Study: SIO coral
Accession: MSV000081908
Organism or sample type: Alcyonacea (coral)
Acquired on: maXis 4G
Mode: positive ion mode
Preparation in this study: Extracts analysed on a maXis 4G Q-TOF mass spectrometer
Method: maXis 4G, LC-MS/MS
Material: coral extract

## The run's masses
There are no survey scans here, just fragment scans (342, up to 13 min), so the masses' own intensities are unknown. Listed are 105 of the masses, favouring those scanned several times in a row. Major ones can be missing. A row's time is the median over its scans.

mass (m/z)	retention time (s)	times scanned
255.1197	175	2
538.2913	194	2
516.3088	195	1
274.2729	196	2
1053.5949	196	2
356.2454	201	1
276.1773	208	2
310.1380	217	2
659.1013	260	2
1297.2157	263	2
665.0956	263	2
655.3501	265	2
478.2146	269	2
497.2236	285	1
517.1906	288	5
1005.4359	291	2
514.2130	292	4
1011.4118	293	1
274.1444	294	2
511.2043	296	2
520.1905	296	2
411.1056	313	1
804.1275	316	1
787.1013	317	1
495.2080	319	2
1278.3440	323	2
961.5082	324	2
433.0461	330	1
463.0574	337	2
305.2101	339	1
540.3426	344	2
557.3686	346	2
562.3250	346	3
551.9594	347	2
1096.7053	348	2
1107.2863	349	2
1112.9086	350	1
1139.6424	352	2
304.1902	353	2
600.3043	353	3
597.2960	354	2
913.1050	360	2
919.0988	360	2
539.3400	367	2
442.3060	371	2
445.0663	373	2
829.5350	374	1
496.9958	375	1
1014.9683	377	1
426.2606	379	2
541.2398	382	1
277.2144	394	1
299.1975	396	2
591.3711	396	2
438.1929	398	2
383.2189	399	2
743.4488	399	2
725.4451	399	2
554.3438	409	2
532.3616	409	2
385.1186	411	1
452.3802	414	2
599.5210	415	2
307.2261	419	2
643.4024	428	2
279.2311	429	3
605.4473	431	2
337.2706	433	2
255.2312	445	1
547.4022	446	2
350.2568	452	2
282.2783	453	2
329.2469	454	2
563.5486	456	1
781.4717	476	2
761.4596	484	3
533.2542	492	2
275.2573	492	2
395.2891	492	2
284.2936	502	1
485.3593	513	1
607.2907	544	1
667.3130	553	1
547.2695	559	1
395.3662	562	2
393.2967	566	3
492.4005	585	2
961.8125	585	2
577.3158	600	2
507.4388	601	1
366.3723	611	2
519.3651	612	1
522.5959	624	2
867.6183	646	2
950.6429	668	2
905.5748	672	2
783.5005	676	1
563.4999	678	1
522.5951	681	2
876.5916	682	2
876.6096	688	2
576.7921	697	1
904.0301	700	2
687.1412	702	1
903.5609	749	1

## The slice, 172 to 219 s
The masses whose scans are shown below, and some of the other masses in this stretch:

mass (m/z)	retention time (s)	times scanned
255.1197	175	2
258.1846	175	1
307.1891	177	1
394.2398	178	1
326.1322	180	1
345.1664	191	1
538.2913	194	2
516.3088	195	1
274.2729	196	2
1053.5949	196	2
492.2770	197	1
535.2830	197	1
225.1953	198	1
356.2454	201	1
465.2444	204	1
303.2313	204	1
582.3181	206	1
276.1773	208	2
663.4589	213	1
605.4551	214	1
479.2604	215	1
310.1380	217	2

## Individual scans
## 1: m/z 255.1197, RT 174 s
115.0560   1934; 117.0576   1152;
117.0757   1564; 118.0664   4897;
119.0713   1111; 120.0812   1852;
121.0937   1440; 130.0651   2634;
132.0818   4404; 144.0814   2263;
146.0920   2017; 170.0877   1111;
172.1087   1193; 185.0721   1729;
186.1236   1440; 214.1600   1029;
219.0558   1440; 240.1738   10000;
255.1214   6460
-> By mass alone: 130.0651 C9H8N+. Commonly read as 130.0651 (indole methylene), though other structures fit.

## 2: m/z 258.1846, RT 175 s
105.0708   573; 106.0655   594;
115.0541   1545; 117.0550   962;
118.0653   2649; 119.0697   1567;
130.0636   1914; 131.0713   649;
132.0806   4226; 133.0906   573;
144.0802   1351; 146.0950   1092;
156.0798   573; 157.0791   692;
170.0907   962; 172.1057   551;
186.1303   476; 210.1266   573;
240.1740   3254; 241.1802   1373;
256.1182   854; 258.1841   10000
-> Composition C17H24NO+; not identified further. Confidence 0.93.
Fragment ions:
- m/z 240.1740 C17H22N+
- m/z 210.1266 C15H16N+
- m/z 156.0798 C11H10N+
- m/z 146.0950 C10H12N+
- m/z 144.0802 C10H10N+
- m/z 132.0806 C9H10N+
- m/z 118.0653 C8H8N+
- m/z 115.0541 C9H7+
- m/z 106.0655 C7H8N+
Candidates for C17H23NO [M+H]+, with the chance of each:
- 12-pyridin-3-yldodeca-4,6,11-trien-2-ol, CC(O)CC=CC=CCCCC=Cc1cccnc1 7%
- 12-pyridin-3-yldodeca-5,8,10-trien-2-ol, CC(O)CCC=CCC=CC=CCc1cccnc1 4%
- 12-pyridin-3-yldodeca-4,6,8-trien-2-ol, CC(O)CC=CC=CC=CCCCc1cccnc1 4%
- something else 85%

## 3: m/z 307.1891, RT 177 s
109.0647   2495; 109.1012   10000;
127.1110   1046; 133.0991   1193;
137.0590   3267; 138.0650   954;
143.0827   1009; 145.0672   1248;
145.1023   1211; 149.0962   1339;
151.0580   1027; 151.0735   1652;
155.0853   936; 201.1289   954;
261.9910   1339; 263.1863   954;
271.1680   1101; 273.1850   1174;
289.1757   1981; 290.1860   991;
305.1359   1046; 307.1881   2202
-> Best ion formula, uncertain: C18H27O4+. Confidence 0.90.
Fragment ions:
- m/z 307.1881 C18H27O4+ precursor
- m/z 271.1680 C18H23O2+
- m/z 155.0853 C12H11+
- m/z 149.0962 C10H13O+
- m/z 137.0590 C8H9O2+
- m/z 127.1110 C8H15O+
- m/z 109.1012 C8H13+
- m/z 109.0647 C7H9O+

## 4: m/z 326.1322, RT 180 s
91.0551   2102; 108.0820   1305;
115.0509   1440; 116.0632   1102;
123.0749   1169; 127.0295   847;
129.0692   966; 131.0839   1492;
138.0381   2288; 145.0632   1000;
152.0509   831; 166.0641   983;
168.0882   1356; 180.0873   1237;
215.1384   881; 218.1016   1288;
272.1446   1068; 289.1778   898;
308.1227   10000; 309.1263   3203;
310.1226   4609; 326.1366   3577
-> By mass alone: 129.0692 C10H9+.

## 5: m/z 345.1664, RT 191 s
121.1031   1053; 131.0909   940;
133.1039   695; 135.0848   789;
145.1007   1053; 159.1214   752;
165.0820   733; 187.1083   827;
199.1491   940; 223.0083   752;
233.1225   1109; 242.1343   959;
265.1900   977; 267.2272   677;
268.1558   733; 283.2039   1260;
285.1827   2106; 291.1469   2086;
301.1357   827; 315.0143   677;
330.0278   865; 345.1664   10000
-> Best ion formula, uncertain: C18H26NaO5+.

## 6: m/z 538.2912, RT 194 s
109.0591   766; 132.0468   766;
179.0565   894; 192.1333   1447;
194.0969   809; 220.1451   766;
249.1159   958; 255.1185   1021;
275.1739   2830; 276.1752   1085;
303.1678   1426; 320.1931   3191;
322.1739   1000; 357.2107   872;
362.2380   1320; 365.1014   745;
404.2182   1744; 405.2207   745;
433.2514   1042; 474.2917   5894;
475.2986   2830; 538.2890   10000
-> [M+Na]+ of C25H45N3O6S: Carmaphycin A, CCCCCC(=O)NC(C(=O)NC(CC[S+](C)[O-])C(=O)NC(CC(C)C)C(=O)C1(C)CO1)C(C)C, or an isomer much like it. Confidence 0.95. Likely class: Carboxylic acids and derivatives.
Fragment ions:
- m/z 538.2890 C25H45N3NaO6S+ precursor
- m/z 475.2986 C24H42N3NaO5+•
- m/z 474.2917 C24H41N3NaO5+
- m/z 433.2514 C24H37N2O3S+
- m/z 365.1014 C16H22NaO6S+
- m/z 320.1931 C15H27N3NaO3+
- m/z 303.1678 C15H24N2NaO3+
- m/z 275.1739 C16H23N2O2+
- m/z 249.1159 C11H21O4S+
- m/z 220.1451 C14H20O2+•
- m/z 194.0969 C9H17NNaS+
- m/z 192.1333 C7H18N3O3+
- m/z 132.0468 C5H10NOS+

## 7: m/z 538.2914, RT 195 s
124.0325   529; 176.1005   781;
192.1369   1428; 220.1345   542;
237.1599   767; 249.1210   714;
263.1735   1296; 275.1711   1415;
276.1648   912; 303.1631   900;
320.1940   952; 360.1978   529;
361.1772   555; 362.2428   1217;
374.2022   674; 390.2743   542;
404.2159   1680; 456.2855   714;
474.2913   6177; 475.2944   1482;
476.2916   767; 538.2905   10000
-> C25H45N3O6S, [M+Na]+: Carmaphycin A or an isomer (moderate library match). CCCCCC(=O)NC(C(=O)NC(CCS(C)=O)C(=O)NC(CC(C)C)C(=O)C1(C)CO1)C(C)C. Class: Organic acids and derivatives / Carboxylic acids and derivatives.
Fragment ions:
- m/z 538.2905 C25H45N3NaO6S+ precursor
- m/z 474.2913 C24H41N3NaO5+
- m/z 390.2743 C22H36N3O3+
- m/z 320.1940 C15H27N3NaO3+
- m/z 275.1711 C14H24N2NaO2+
- m/z 192.1369 C12H18NO+

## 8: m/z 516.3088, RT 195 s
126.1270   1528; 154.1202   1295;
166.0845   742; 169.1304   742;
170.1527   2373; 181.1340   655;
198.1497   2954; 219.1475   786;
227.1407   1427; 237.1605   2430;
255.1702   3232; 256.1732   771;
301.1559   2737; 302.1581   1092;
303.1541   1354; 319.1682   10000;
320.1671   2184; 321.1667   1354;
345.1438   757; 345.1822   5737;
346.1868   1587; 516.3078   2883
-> Comes out with scan 6, and the two masses fit one molecule, C25H45N3O6S, as [M+Na]+ there and [M+H]+ here. So this ion is probably C25H46N3O6S+.
Fragment ions:
- m/z 516.3078 C25H46N3O6S+ precursor
- m/z 345.1822 C16H29N2O4S+
- m/z 319.1682 C14H27N2O4S+
- m/z 303.1541 C13H23N2O6+
- m/z 301.1559 C14H25N2O3S+
- m/z 255.1702 C13H23N2O3+
- m/z 227.1407 C14H17N3+•
- m/z 219.1475 C13H19N2O+
- m/z 170.1527 C10H20NO+
- m/z 126.1270 C8H16N+
Candidates for C25H45N3O6S [M+H]+, with the chance of each:
- Carmaphycin A, CCCCCC(=O)NC(C(=O)NC(CC[S+](C)[O-])C(=O)NC(CC(C)C)C(=O)C1(C)CO1)C(C)C 24%
- something else 76%

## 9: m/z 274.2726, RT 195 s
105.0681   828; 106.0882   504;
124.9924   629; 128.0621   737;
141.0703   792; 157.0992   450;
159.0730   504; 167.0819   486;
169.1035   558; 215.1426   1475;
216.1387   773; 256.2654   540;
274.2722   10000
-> Best ion formula, uncertain: C16H36NO2+. A better scan would help confirm this.

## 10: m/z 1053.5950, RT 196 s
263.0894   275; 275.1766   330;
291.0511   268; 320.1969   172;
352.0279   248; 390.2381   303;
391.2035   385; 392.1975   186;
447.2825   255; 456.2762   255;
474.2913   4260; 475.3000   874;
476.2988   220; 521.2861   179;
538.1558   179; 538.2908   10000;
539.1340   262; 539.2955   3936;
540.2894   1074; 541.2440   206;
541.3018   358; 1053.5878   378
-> Appears at about the same time as scan 6, and the two masses fit one molecule, C25H45N3O6S, as [M+Na]+ there and [2M+Na]+ here. The ion is then C50H90N6NaO12S2+.

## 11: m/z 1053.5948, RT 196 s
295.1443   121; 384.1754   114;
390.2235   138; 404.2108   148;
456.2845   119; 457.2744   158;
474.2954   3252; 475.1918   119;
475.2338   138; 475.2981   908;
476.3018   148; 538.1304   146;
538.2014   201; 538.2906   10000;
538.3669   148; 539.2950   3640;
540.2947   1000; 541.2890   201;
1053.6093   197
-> Comes out with scan 6, and together they fit one molecule, C25H45N3O6S, as [M+Na]+ there and [2M+Na]+ here. The ion is then C50H90N6NaO12S2+.

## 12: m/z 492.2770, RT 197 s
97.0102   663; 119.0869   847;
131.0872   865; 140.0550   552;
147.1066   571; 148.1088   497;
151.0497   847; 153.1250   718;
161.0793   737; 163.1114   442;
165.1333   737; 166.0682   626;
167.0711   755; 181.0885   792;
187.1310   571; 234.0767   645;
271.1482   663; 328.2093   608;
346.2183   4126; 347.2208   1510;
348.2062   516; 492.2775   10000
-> Losses from the precursor: C6H10O4 to 346.2183. By mass alone: 163.1114 C11H15O+.

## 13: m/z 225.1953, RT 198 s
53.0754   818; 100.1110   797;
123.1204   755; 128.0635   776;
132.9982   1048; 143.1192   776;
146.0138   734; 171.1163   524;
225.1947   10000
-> Best ion formula, uncertain: C13H25N2O+.

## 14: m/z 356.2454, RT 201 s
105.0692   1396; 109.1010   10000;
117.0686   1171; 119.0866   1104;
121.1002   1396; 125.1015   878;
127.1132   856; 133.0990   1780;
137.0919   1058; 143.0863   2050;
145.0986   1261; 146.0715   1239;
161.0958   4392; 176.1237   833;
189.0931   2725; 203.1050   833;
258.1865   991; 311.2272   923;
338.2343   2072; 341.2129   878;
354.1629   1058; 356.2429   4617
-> Losses from the precursor: H2O to 338.2343. By mass alone: 121.1002 C9H13+, 109.1010 C8H13+, 105.0692 C8H9+.

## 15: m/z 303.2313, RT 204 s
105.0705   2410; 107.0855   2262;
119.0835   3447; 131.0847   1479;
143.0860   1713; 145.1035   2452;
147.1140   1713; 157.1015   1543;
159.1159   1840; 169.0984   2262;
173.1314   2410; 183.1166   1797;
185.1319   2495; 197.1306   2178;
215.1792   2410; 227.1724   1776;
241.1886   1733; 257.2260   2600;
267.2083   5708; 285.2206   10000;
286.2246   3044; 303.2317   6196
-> Composition C20H31O2+; not identified further.

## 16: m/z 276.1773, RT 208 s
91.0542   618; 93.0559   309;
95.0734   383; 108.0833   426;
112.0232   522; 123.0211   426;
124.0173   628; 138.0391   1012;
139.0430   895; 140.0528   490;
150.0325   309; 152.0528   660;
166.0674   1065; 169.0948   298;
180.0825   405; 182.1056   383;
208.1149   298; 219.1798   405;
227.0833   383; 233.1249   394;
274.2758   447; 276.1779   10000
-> Losses from the precursor: C5H8 to 208.1149. By mass alone: 91.0542 C7H7+. Commonly read as 91.0542 (benzyl or tropylium), though other structures fit.

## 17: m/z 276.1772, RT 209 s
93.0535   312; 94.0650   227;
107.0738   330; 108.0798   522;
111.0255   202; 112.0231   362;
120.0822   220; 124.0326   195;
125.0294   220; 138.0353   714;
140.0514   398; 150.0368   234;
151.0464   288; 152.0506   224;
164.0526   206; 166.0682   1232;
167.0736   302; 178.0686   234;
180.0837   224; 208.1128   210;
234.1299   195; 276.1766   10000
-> Losses from the precursor: C3H6 to 234.1299. By mass alone: 108.0798 C7H10N+, 94.0650 C6H8N+, 93.0535 C3H9O3+.

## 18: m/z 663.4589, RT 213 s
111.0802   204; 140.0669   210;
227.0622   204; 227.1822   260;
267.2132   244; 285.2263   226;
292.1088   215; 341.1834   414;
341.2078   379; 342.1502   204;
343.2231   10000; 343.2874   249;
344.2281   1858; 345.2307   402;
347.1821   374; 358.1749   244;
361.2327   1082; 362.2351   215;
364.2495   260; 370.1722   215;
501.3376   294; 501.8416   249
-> Composition C40H64NaO6+; not identified further. Confidence 0.98.
Fragment ions:
- m/z 361.2327 C20H34NaO4+
- m/z 343.2231 C20H32NaO3+

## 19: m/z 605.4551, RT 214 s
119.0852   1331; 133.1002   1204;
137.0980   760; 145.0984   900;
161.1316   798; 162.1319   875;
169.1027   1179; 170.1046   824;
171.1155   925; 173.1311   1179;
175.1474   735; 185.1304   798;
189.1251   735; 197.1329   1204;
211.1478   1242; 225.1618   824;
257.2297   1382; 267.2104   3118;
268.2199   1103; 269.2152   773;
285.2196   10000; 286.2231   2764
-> Composition C40H61O4+; not identified further. Confidence 0.91.
Fragment ions:
- m/z 285.2196 C20H29O+
- m/z 267.2104 C20H27+
- m/z 225.1618 C17H21+
- m/z 211.1478 C16H19+
- m/z 197.1329 C15H17+
- m/z 175.1474 C13H19+
- m/z 173.1311 C13H17+
- m/z 171.1155 C13H15+
- m/z 161.1316 C12H17+
- m/z 133.1002 C10H13+
- m/z 119.0852 C9H11+

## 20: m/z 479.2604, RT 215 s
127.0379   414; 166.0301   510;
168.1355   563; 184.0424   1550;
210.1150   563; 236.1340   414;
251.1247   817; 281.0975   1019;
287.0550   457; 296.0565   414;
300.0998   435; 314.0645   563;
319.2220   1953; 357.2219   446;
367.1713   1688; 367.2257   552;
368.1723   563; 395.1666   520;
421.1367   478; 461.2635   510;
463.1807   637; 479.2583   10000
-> Best ion formula, uncertain: C24H40NaO8+.

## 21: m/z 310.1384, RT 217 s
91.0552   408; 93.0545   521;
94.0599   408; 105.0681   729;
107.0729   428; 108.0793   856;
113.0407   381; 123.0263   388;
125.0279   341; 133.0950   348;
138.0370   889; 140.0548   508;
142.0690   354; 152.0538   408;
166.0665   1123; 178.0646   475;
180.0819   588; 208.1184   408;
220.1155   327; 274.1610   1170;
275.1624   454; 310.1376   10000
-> Losses from the precursor: HCl to 274.1610. By mass alone: 93.0545 C3H9O3+.

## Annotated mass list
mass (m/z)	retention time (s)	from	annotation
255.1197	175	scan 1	unassigned
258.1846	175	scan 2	C17H24NO+
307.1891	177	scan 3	tentatively C18H27O4+
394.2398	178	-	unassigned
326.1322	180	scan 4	unassigned
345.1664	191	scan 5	tentatively C18H26NaO5+
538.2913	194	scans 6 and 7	Carmaphycin A or an isomer, C25H45N3O6S [M+Na]+
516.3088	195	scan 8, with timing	probably [M+H]+ of the molecule that gives 538.2913 (Carmaphycin A or an isomer)
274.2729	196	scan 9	tentatively C16H36NO2+
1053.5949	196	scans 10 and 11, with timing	probably [2M+Na]+ of the molecule that gives 538.2913 (Carmaphycin A or an isomer)
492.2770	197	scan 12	unassigned
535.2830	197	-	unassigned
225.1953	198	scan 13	tentatively C13H25N2O+
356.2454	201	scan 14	unassigned
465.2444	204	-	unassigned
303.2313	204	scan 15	probably C20H31O2+
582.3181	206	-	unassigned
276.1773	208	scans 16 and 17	unassigned
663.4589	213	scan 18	C40H64NaO6+
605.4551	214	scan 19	C40H61O4+
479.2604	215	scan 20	tentatively C24H40NaO8+
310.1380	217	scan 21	unassigned

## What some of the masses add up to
- At 194 s, 3 masses probably come from one molecule, Carmaphycin A or an isomer (C25H45N3O6S): 538.2913 [M+Na]+, 516.3088 [M+H]+ and 1053.5949 [2M+Na]+.